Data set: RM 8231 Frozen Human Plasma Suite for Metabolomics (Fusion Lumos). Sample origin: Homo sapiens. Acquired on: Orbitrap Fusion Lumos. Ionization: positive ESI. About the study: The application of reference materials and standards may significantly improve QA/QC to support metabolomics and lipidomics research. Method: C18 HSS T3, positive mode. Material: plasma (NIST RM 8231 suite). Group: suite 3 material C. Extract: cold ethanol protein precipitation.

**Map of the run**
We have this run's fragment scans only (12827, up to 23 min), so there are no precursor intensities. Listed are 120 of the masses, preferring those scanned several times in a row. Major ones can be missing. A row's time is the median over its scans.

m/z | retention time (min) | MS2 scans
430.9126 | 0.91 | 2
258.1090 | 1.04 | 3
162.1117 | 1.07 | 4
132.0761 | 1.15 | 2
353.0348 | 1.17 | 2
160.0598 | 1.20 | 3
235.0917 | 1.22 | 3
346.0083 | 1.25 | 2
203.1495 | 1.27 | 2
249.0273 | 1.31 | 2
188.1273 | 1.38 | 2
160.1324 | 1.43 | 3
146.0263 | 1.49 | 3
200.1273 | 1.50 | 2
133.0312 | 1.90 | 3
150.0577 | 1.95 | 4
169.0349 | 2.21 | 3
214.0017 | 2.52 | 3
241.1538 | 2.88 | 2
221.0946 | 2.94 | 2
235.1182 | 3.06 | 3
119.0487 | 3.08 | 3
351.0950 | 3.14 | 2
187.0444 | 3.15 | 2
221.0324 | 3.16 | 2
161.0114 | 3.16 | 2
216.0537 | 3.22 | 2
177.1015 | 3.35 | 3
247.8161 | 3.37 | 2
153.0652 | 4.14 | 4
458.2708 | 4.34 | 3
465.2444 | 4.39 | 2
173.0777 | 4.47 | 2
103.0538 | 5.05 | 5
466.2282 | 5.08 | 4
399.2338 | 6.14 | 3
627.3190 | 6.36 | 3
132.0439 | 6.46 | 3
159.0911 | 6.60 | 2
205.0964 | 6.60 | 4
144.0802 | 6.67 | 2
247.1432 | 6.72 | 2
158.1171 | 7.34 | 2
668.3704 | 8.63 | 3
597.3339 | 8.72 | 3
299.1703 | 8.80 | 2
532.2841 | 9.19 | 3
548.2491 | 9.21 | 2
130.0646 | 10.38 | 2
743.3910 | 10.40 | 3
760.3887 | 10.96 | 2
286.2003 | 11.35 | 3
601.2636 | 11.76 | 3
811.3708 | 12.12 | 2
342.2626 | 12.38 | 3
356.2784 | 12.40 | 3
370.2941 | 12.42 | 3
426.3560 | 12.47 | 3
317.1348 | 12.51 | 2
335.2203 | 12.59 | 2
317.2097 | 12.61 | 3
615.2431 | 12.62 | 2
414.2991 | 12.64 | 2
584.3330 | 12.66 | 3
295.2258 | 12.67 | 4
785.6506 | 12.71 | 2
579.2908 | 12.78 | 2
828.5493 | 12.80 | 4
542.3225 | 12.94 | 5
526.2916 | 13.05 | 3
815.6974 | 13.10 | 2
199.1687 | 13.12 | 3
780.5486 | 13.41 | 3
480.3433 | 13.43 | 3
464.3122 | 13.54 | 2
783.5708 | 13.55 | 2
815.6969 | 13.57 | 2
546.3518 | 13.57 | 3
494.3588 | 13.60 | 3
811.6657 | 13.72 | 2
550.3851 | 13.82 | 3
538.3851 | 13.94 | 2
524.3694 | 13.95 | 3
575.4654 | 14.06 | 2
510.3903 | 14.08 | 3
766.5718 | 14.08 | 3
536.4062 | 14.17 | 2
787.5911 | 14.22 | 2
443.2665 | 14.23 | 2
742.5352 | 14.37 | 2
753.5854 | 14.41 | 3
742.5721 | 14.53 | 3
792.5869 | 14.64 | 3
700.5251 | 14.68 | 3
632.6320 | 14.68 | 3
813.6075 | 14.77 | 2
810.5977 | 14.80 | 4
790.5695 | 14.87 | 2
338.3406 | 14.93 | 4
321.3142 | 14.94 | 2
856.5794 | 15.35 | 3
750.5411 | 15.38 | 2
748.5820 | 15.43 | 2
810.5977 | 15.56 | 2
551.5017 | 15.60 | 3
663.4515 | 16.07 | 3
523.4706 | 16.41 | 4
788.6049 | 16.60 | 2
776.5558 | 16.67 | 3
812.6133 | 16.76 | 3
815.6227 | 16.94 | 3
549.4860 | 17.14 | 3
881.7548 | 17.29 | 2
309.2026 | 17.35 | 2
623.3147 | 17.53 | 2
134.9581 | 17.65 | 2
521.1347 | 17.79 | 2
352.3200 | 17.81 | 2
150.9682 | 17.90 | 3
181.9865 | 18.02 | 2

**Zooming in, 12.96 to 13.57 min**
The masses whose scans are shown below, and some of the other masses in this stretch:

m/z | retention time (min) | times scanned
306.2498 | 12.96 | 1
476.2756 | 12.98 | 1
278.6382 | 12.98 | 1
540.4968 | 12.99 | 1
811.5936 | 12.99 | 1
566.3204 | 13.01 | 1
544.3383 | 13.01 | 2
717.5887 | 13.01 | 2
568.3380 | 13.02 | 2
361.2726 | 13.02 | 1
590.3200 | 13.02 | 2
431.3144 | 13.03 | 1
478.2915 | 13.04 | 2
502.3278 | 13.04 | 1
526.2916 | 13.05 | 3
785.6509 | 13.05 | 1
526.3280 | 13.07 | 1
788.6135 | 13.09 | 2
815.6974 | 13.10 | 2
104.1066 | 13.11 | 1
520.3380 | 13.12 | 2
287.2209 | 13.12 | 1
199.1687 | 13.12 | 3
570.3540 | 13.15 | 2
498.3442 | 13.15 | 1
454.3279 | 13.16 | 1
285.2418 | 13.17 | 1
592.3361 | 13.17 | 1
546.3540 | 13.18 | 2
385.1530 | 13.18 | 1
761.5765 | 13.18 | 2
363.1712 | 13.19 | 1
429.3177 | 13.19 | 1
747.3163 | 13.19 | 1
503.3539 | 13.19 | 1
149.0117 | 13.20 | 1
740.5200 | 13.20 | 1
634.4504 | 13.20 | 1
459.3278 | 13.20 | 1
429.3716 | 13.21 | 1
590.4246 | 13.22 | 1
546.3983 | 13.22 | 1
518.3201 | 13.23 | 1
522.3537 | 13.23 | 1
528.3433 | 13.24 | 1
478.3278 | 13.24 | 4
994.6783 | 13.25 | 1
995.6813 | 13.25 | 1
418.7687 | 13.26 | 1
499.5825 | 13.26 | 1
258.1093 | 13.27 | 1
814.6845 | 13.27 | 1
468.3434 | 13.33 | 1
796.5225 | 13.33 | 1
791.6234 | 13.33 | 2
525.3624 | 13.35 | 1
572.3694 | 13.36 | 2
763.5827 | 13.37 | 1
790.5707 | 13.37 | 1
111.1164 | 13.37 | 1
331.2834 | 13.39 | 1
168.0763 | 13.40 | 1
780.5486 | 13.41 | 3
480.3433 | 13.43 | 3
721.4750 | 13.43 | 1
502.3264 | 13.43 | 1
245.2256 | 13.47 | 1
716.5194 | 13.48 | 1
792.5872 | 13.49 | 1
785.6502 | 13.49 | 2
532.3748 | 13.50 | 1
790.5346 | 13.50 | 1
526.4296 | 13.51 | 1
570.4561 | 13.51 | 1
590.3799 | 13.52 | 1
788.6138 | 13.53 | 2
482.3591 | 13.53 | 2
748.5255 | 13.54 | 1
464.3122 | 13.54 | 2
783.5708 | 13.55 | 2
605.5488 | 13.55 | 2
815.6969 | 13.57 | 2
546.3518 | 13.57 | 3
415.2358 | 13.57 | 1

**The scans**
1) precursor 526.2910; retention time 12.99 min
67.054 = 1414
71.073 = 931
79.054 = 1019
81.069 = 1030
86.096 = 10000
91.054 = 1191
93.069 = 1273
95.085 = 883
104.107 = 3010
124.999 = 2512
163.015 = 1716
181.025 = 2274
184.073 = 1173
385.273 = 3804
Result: The ion is C27H45NO7P+. Estimated probability 0.96. Likely class: Glycerophospholipids.
Fragment ions: 67.054 C5H7+; 79.054 C6H7+; 81.069 C6H9+; 86.096 C5H12N+; 91.054 C7H7+; 93.069 C7H9+; 95.085 C7H11+; 104.107 C5H14NO+; 124.999 C2H6O4P+; 163.015 C5H8O4P+; 181.025 C5H10O5P+; 184.073 C5H15NO4P+

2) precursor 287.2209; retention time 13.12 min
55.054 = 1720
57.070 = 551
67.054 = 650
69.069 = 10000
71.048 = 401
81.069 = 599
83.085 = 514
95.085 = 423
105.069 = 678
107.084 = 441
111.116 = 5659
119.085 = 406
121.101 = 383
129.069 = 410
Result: [M+H]+, C16H30O4, CC(C)C(=O)OCC(C)(C)C(OC(=O)C(C)C)C(C)C, 2,2,4-Trimethyl-1,3-pentadienol diisobutyrate [level 2]. Compound class: Organic acids and derivatives / Carboxylic acids and derivatives.
Fragment ions: 55.054 C4H7+; 69.069 C5H9+; 71.048 C4H7O+; 83.085 C6H11+; 111.116 C8H15+ (C8H16O4 lost)

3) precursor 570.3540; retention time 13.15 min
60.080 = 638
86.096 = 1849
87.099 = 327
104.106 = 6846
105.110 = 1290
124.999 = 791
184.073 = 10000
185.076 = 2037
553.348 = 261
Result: Level 3: LPC 22:5 | C30H52NO7P | [M+H]+.
Fragment ions: 60.080 C3H10N+; 86.096 C5H12N+; 104.106 C5H14NO+; 124.999 C2H6O4P+; 184.073 C5H15NO4P+

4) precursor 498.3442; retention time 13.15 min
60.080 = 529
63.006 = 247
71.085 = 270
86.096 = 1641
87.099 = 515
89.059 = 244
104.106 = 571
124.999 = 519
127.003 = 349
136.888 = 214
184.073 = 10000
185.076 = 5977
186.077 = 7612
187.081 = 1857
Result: Best ion formula, uncertain: C24H51NO7P+. The selected precursor is its M+2 isotope peak.

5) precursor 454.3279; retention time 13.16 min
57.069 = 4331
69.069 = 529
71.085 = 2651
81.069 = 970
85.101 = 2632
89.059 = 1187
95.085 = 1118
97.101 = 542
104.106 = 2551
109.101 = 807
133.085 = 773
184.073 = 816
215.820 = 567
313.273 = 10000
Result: Best ion formula, uncertain: C22H49NO6P+. Estimated probability 0.87. Likely class: Glycerophospholipids.
Fragment ions: 57.069 C4H9+; 69.069 C5H9+; 71.085 C5H11+; 81.069 C6H9+; 85.101 C6H13+; 95.085 C7H11+; 97.101 C7H13+; 104.106 C5H14NO+; 109.101 C8H13+

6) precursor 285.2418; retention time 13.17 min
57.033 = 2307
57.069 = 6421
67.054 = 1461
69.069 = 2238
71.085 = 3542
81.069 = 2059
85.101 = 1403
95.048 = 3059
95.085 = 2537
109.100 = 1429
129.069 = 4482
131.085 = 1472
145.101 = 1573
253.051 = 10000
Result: Best ion formula, uncertain: C17H33O3+. Estimated probability 0.83.
Fragment ions: 57.033 C3H5O+; 57.069 C4H9+; 67.054 C5H7+; 69.069 C5H9+; 71.085 C5H11+; 81.069 C6H9+; 85.101 C6H13+; 95.048 C6H7O+; 95.085 C7H11+ (C10H22O3 lost); 109.100 C8H13+ (C9H20O3 lost); 131.085 C10H11+; 145.101 C11H13+

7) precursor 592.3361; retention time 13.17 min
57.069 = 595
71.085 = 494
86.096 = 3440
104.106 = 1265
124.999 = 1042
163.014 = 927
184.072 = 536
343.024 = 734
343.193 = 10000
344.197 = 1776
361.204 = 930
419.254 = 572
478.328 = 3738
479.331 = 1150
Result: Comes out with scan 3, and the two masses fit one molecule, C30H52NO7P, as [M+H]+ there and [M+Na]+ here. That would make the ion C30H52NNaO7P+.

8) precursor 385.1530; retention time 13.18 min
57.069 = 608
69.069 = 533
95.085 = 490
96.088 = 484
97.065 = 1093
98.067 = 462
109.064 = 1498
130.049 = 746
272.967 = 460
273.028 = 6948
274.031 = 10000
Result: [M+Na]+ of C20H27O4P; best candidate, uncertain: 2-Ethylhexyl diphenyl phosphate, CCCCC(CC)COP(=O)(Oc1ccccc1)Oc1ccccc1. Some main peaks are unassigned, so the spectrum may be mixed.

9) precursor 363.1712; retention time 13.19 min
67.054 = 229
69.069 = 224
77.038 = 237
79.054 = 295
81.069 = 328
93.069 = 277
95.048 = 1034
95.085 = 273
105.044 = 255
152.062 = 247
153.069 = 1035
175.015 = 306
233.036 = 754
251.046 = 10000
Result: Elutes with scan 8, and the two masses fit one molecule, C20H27O4P, as [M+Na]+ there and [M+H]+ here. [M+H]+, C20H27O4P, CCCCC(CC)COP(=O)(Oc1ccccc1)Oc1ccccc1, 2-Ethylhexyl diphenyl phosphate [level 2]. Class: Organic acids and derivatives > Organic phosphoric acids and derivatives.
Fragment ions: 77.038 C6H5+ phenyl; 95.048 C6H7O+; 153.069 C12H9+; 251.046 C12H12O4P+ (C8H16 lost)

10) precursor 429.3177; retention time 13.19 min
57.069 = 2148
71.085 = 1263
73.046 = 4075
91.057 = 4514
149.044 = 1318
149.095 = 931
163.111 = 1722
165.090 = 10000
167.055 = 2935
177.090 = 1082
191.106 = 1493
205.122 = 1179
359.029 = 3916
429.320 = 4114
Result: Likely formula C24H44O6 ([M+H]+, ion C24H45O6+). Estimated probability 0.72.
Possible structures for C24H44O6 [M+H]+ (probability): Stearolac, CCCCCCCCCCCCCCCCCC(=O)OC(C)C(=O)OC(C)C(=O)O 0.29; not listed 0.71
Fragment ions: 57.069 C4H9+; 71.085 C5H11+; 149.044 C5H9O5+; 149.095 C10H13O+; 163.111 C11H15O+; 165.090 C10H13O2+; 167.055 C5H11O6+; 177.090 C11H13O2+; 191.106 C12H15O2+; 429.320 precursor

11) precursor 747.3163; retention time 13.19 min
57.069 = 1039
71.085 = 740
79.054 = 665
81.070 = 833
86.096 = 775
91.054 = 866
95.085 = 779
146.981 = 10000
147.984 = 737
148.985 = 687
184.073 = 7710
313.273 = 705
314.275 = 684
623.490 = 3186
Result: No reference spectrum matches. No formula scored well. Small ions: 95.085 C7H11+, 91.054 C7H7+, 86.096 C5H12N+, 81.070 C6H9+, 79.054 C6H7+, 71.085 C5H11+, 57.069 C4H9+.

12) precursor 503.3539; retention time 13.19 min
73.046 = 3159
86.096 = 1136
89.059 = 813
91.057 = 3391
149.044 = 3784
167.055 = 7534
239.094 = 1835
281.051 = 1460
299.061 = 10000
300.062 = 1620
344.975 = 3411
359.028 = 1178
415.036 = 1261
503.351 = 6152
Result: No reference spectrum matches. No formula scored well. Small ions: 89.059 C4H9O2+, 86.096 C5H12N+.

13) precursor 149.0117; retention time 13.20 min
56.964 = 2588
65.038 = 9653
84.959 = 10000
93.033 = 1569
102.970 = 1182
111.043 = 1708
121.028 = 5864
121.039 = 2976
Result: Reads as calcium adduct ion (CaC3H9O4+). This scan alone may not settle the call. Estimated probability 0.94.

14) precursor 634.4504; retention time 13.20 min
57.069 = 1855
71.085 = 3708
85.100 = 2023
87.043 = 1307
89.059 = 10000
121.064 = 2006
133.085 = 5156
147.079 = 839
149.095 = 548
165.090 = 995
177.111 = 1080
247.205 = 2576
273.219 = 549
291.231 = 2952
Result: [M+NH4]+ of Nonoxynol-9 (C33H60O10); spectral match. CCCCCCCCCc1ccc(OCCOCCOCCOCCOCCOCCOCCOCCOCCO)cc1. Compound class: Benzenoids / Phenol ethers.
Fragment ions: 57.069 C4H9+; 71.085 C5H11+; 85.100 C6H13+; 87.043 C4H7O2+; 89.059 C4H9O2+; 121.064 C8H9O+; 133.085 C6H13O3+; 147.079 C10H11O+; 149.095 C10H13O+; 165.090 C10H13O2+; 177.111 C8H17O4+; 247.205 C17H27O+; 273.219 C19H29O+; 291.231 C19H31O2+

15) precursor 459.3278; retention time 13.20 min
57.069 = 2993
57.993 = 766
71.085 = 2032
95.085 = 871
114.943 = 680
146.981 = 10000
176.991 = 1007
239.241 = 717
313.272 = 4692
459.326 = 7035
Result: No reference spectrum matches. No formula scored well. Small ions: 95.085 C7H11+, 71.085 C5H11+, 57.069 C4H9+.

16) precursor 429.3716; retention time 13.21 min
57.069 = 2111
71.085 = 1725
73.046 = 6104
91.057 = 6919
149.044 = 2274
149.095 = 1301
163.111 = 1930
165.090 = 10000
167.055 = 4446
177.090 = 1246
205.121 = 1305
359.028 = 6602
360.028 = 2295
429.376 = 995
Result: Best ion formula, uncertain: C29H49O2+. Some main peaks are unassigned, so the spectrum may be mixed.

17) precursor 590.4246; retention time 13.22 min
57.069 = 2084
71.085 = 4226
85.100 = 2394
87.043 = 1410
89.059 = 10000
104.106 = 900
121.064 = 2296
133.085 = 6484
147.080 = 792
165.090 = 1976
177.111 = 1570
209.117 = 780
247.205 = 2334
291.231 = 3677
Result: Likely formula C31H56O9 ([M+NH4]+, ion C31H60NO9+). Estimated probability 0.98. Likely class: Phenol ethers.
Possible structures for C31H56O9 [M+NH4]+ (probability): CCCCCCCCCc1ccc(OCCOCCOCCOCCOCCOCCOCCOCCO)cc1 0.42; CCCCCCC(C)(C)c1ccc(OCCOCCOCCOCCOCCOCCOCCOCCO)cc1 0.07; CCC(C)CCC(CC)c1ccc(OCCOCCOCCOCCOCCOCCOCCOCCO)cc1 0.03; not listed 0.48
Fragment ions: 57.069 C4H9+; 71.085 C5H11+; 85.100 C6H13+; 87.043 C4H7O2+; 121.064 C8H9O+; 147.080 C10H11O+; 165.090 C10H13O2+; 247.205 C17H27O+; 291.231 C19H31O2+

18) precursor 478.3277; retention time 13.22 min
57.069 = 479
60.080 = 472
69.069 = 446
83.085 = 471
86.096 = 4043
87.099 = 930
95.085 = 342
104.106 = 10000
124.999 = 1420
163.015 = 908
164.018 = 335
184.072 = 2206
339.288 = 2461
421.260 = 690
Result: Likely formula C24H48NO6P ([M+H]+, ion C24H49NO6P+). Estimated probability 0.89. Likely class: Glycerophospholipids.
Fragment ions: 57.069 C4H9+; 60.080 C3H10N+; 69.069 C5H9+; 83.085 C6H11+; 86.096 C5H12N+; 104.106 C5H14NO+; 124.999 C2H6O4P+; 163.015 C5H8O4P+; 184.072 C5H15NO4P+

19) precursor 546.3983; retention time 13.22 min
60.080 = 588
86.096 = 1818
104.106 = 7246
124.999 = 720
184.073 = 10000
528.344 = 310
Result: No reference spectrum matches. No formula scored well. Small ions: 104.106 C5H14NO+, 86.096 C5H12N+, 60.080 C3H10N+.

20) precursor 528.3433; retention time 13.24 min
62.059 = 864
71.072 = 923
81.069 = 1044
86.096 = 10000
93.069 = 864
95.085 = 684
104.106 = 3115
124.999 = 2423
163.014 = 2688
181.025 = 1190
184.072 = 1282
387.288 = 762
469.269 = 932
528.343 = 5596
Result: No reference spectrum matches. Candidate ion formulas, none certain: C28H51NO6P+, score 0.60. Top candidate: [M+H]+ of C28H50NO6P. Under C28H51NO6P+: assigned product ions: 469.269 C25H42O6P+, 387.288 C25H39O3+, 184.072 C5H15NO4P+, 181.025 C5H10O5P+, 163.014 C5H8O4P+, 124.999 C2H6O4P+, 104.106 C5H14NO+, 95.085 C7H11+, 93.069 C7H9+, 86.096 C5H12N+, 81.069 C6H9+, 62.059 C2H8NO+.

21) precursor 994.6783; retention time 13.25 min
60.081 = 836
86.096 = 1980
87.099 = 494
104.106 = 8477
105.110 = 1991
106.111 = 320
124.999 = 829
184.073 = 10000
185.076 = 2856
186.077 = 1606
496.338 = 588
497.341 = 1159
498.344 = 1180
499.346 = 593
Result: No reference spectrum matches. No formula scored well. Small ions: 104.106 C5H14NO+, 86.096 C5H12N+, 60.081 C3H10N+.

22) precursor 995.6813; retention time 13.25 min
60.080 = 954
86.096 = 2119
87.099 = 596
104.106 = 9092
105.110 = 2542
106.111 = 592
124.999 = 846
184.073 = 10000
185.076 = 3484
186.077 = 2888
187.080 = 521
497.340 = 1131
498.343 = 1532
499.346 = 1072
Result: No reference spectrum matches. No formula scored well. Small ions: 104.106 C5H14NO+, 86.096 C5H12N+, 60.080 C3H10N+.

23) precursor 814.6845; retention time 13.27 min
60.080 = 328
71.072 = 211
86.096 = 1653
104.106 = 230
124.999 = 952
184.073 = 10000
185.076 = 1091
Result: Lipid SM 42:2;O2 (C47H93N2O6P, [M+H]+); chains and positions are not fixed. The selected precursor is its M+1 isotope peak. Estimated probability 0.93.

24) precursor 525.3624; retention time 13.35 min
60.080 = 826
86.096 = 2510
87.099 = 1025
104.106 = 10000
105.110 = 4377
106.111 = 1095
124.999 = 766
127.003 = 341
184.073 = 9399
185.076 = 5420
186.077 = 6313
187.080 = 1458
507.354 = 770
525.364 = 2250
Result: C25H54N2O7P+ fits the precursor's mass; [M+H]+ of C25H53N2O7P. Structure not assigned.
Fragment ions: 60.080 C3H10N+; 86.096 C5H12N+; 104.106 C5H14NO+; 124.999 C2H6O4P+; 184.073 C5H15NO4P+; 186.077 C11H10N2O+•; 507.354 C25H52N2O6P+ (H2O lost); 525.364 precursor

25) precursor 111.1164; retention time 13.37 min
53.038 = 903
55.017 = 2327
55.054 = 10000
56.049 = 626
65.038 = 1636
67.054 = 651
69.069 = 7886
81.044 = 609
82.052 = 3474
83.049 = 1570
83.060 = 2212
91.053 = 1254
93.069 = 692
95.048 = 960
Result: The ion is C8H15+. Estimated probability 0.97.
Fragment ions: 53.038 C4H5+ (C4H10 lost); 55.054 C4H7+ (C4H8 lost); 67.054 C5H7+ (C3H8 lost); 69.069 C5H9+ (C3H6 lost)

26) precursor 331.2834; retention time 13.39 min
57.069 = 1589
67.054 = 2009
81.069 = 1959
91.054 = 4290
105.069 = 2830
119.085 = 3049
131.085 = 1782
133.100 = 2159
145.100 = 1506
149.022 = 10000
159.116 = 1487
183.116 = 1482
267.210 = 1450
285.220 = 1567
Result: Best ion formula, uncertain: C19H39O4+. Estimated probability 0.61.
Fragment ions: 57.069 C4H9+; 67.054 C5H7+; 81.069 C6H9+; 91.054 C7H7+; 105.069 C8H9+; 119.085 C9H11+; 131.085 C10H11+; 133.100 C10H13+; 145.100 C11H13+; 159.116 C12H15+

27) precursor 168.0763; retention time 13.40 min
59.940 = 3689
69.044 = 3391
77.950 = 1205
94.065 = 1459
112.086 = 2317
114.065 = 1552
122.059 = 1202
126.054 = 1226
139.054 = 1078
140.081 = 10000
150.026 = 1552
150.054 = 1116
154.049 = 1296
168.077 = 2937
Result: Best ion formula, uncertain: C7H10N3O2+. Estimated probability 0.74.
Fragment ions: 69.044 C3H5N2+ (C4H5NO2 lost); 94.065 C6H8N+ (CH2N2O2 lost); 112.086 C5H10N3+ (C2O2 lost); 114.065 C4H8N3O+ (C3H2O lost); 126.054 C6H8NO2+ (CH2N2 lost); 140.081 C6H10N3O+ (CO lost); 168.077 precursor

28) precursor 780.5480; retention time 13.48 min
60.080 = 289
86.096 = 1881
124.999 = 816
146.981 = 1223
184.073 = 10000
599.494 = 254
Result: The ion is C42H80NNaO8P+. Estimated probability 0.93. Likely class: Glycerophospholipids. This ion alone may not settle the call.
Fragment ions: 86.096 C5H12N+; 146.981 C2H5NaO4P+

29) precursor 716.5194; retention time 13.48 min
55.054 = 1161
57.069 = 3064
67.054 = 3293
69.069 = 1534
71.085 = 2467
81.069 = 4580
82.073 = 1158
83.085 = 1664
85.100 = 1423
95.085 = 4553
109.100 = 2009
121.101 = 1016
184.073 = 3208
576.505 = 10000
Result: The ion is C39H75NO8P+. Estimated probability 1.00. Likely class: Glycerophospholipids.
Fragment ions: 55.054 C4H7+; 57.069 C4H9+; 67.054 C5H7+; 69.069 C5H9+; 71.085 C5H11+; 81.069 C6H9+; 83.085 C6H11+; 85.100 C6H13+; 95.085 C7H11+; 109.100 C8H13+; 121.101 C9H13+; 184.073 C5H15NO4P+; 576.505 C37H68O4+•

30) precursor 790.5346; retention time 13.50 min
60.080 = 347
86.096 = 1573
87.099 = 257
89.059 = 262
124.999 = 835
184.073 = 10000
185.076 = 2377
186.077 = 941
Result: The ion is C45H77NO8P+. Estimated probability 1.00. Likely class: Glycerophospholipids.
Fragment ions: 86.096 C5H12N+; 124.999 C2H6O4P+; 184.073 C5H15NO4P+

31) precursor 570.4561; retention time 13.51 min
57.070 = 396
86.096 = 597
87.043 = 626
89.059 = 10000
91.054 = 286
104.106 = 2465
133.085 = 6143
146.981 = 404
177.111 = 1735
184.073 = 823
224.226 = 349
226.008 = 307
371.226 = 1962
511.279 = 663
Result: The ion is C29H64NO9+. Estimated probability 0.97. Likely class: Organooxygen compounds.
Fragment ions: 87.043 C4H7O2+; 89.059 C4H9O2+; 133.085 C6H13O3+; 177.111 C8H17O4+

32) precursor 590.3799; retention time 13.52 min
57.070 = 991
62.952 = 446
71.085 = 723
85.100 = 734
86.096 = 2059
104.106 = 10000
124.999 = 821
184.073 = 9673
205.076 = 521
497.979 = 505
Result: Likely formula C30H56NO8P ([M+H]+, ion C30H57NO8P+). Estimated probability 0.78. Likely class: Glycerophospholipids.
Fragment ions: 57.070 C4H9+; 71.085 C5H11+; 85.100 C6H13+; 86.096 C5H12N+; 104.106 C5H14NO+; 124.999 C2H6O4P+; 184.073 C5H15NO4P+

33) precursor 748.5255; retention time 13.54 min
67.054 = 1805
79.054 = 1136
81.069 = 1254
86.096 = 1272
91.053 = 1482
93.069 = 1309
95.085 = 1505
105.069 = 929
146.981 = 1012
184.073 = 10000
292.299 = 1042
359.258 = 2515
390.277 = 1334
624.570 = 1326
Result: The ion is C43H75NO7P+. Estimated probability 0.96. Likely class: Glycerophospholipids.
Fragment ions: 67.054 C5H7+; 79.054 C6H7+; 81.069 C6H9+; 86.096 C5H12N+; 91.053 C7H7+; 93.069 C7H9+; 95.085 C7H11+; 105.069 C8H9+; 184.073 C5H15NO4P+; 359.258 C26H33N+•; 390.277 C27H36NO+

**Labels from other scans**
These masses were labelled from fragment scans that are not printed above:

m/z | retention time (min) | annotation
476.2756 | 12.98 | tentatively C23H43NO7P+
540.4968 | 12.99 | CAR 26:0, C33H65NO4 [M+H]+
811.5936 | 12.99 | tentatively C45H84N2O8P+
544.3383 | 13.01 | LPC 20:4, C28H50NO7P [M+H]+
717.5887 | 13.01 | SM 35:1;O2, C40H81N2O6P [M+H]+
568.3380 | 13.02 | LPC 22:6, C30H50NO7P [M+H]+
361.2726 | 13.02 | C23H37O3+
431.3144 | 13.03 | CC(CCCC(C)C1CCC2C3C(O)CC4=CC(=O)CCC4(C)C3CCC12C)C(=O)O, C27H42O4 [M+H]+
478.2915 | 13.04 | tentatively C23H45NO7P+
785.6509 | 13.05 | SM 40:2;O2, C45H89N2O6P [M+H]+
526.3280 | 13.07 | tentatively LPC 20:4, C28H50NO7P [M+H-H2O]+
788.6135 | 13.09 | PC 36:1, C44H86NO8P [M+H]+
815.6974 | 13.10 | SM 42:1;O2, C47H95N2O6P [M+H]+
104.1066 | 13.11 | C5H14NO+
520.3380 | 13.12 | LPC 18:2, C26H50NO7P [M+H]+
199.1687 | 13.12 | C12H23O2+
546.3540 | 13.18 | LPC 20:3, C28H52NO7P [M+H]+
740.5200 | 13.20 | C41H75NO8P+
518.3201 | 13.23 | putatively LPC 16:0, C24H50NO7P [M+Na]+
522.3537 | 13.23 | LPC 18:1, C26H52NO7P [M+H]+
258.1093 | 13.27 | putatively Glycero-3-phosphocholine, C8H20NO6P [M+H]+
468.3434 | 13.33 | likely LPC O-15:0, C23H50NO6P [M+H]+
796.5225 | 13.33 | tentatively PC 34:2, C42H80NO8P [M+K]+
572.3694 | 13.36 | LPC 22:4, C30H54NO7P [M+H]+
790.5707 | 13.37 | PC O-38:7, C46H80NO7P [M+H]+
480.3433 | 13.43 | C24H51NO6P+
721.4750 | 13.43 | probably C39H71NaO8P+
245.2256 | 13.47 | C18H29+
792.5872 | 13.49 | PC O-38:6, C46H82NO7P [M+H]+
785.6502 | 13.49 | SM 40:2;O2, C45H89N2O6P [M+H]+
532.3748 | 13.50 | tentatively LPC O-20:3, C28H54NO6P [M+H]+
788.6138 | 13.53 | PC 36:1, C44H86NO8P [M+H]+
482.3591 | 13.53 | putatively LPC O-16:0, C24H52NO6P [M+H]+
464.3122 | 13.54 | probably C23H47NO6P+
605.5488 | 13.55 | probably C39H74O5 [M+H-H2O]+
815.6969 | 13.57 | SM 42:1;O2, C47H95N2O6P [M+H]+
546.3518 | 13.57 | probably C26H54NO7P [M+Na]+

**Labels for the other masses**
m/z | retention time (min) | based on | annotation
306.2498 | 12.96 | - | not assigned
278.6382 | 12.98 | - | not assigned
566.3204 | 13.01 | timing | probably [M+Na]+ of the molecule that gives 544.3383 (LPC 20:4)
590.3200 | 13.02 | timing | probably [M+Na]+ of the molecule that gives 568.3380 (LPC 22:6)
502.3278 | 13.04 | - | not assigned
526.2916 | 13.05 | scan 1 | C27H45NO7P+
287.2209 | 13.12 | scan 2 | putatively 2,2,4-Trimethyl-1,3-pentadienol diisobutyrate, C16H30O4 [M+H]+, usually a lab contaminant
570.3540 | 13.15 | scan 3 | LPC 22:5, C30H52NO7P [M+H]+
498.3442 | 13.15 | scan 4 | perhaps an isotope peak of C24H51NO7P+
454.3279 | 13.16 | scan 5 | tentatively C22H49NO6P+
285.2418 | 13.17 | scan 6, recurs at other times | tentatively C17H33O3+ (perhaps background, or a peak's tail)
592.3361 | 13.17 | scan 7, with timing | probably [M+Na]+ of the molecule that gives 570.3540 (LPC 22:5)
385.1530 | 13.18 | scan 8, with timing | probably [M+Na]+ of the molecule that gives 363.1712 (putatively 2-Ethylhexyl diphenyl phosphate), usually a lab contaminant
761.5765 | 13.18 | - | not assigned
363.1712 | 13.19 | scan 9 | putatively 2-Ethylhexyl diphenyl phosphate, C20H27O4P [M+H]+, usually a lab contaminant
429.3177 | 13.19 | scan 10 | probably C24H44O6 [M+H]+
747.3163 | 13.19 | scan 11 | not assigned
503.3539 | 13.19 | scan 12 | not assigned
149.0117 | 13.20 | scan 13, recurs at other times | probably a calcium adduct ion (perhaps background, or a peak's tail)
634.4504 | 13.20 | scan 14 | putatively Nonoxynol-9, C33H60O10 [M+NH4]+, usually a lab contaminant
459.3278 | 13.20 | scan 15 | not assigned
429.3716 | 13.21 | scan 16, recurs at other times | tentatively C29H49O2+ (the spectrum may be mixed) (perhaps background, or a peak's tail)
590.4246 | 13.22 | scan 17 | probably C31H56O9 [M+NH4]+
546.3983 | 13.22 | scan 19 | not assigned
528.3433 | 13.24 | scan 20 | not assigned
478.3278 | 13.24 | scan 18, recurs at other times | probably C24H48NO6P [M+H]+ (perhaps background, or a peak's tail)
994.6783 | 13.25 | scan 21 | not assigned
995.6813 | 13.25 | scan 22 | not assigned
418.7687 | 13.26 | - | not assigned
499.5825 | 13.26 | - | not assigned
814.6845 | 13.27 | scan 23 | perhaps an isotope peak of C47H94N2O6P+
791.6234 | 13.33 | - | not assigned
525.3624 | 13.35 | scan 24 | probably C25H53N2O7P [M+H]+
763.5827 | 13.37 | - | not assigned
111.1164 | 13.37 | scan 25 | C8H15+
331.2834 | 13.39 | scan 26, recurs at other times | tentatively C19H39O4+ (perhaps background, or a peak's tail)
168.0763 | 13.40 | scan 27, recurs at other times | tentatively C7H10N3O2+ (perhaps background, or a peak's tail)
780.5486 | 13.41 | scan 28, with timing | probably [M+Na]+ of the molecule that gives 796.5225 (tentatively PC 34:2)
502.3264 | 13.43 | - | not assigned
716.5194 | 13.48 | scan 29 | C39H75NO8P+
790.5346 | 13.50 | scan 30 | C45H77NO8P+
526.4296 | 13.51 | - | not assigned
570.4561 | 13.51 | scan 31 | C29H64NO9+
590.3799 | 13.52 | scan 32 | probably C30H56NO8P [M+H]+
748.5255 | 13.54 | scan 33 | C43H75NO7P+
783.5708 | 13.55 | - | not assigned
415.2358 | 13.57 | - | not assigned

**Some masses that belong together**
- At 13.01 min, 2 masses probably come from one molecule, LPC 20:4 (C28H50NO7P): 544.3383 [M+H]+ and 566.3204 [M+Na]+.
- At 13.02 min, 2 masses probably come from one molecule, LPC 22:6 (C30H50NO7P): 568.3380 [M+H]+ and 590.3200 [M+Na]+.
- At 13.15 min, 2 masses probably come from one molecule, LPC 22:5 (C30H52NO7P): 570.3540 [M+H]+ and 592.3361 [M+Na]+.
- At 13.19 min, 2 masses probably come from one molecule, putatively 2-Ethylhexyl diphenyl phosphate (C20H27O4P), usually a lab contaminant: 363.1712 [M+H]+ and 385.1530 [M+Na]+.
- At 13.33 min, 2 masses probably come from one molecule, tentatively PC 34:2 (C42H80NO8P): 796.5225 [M+K]+ and 780.5486 [M+Na]+.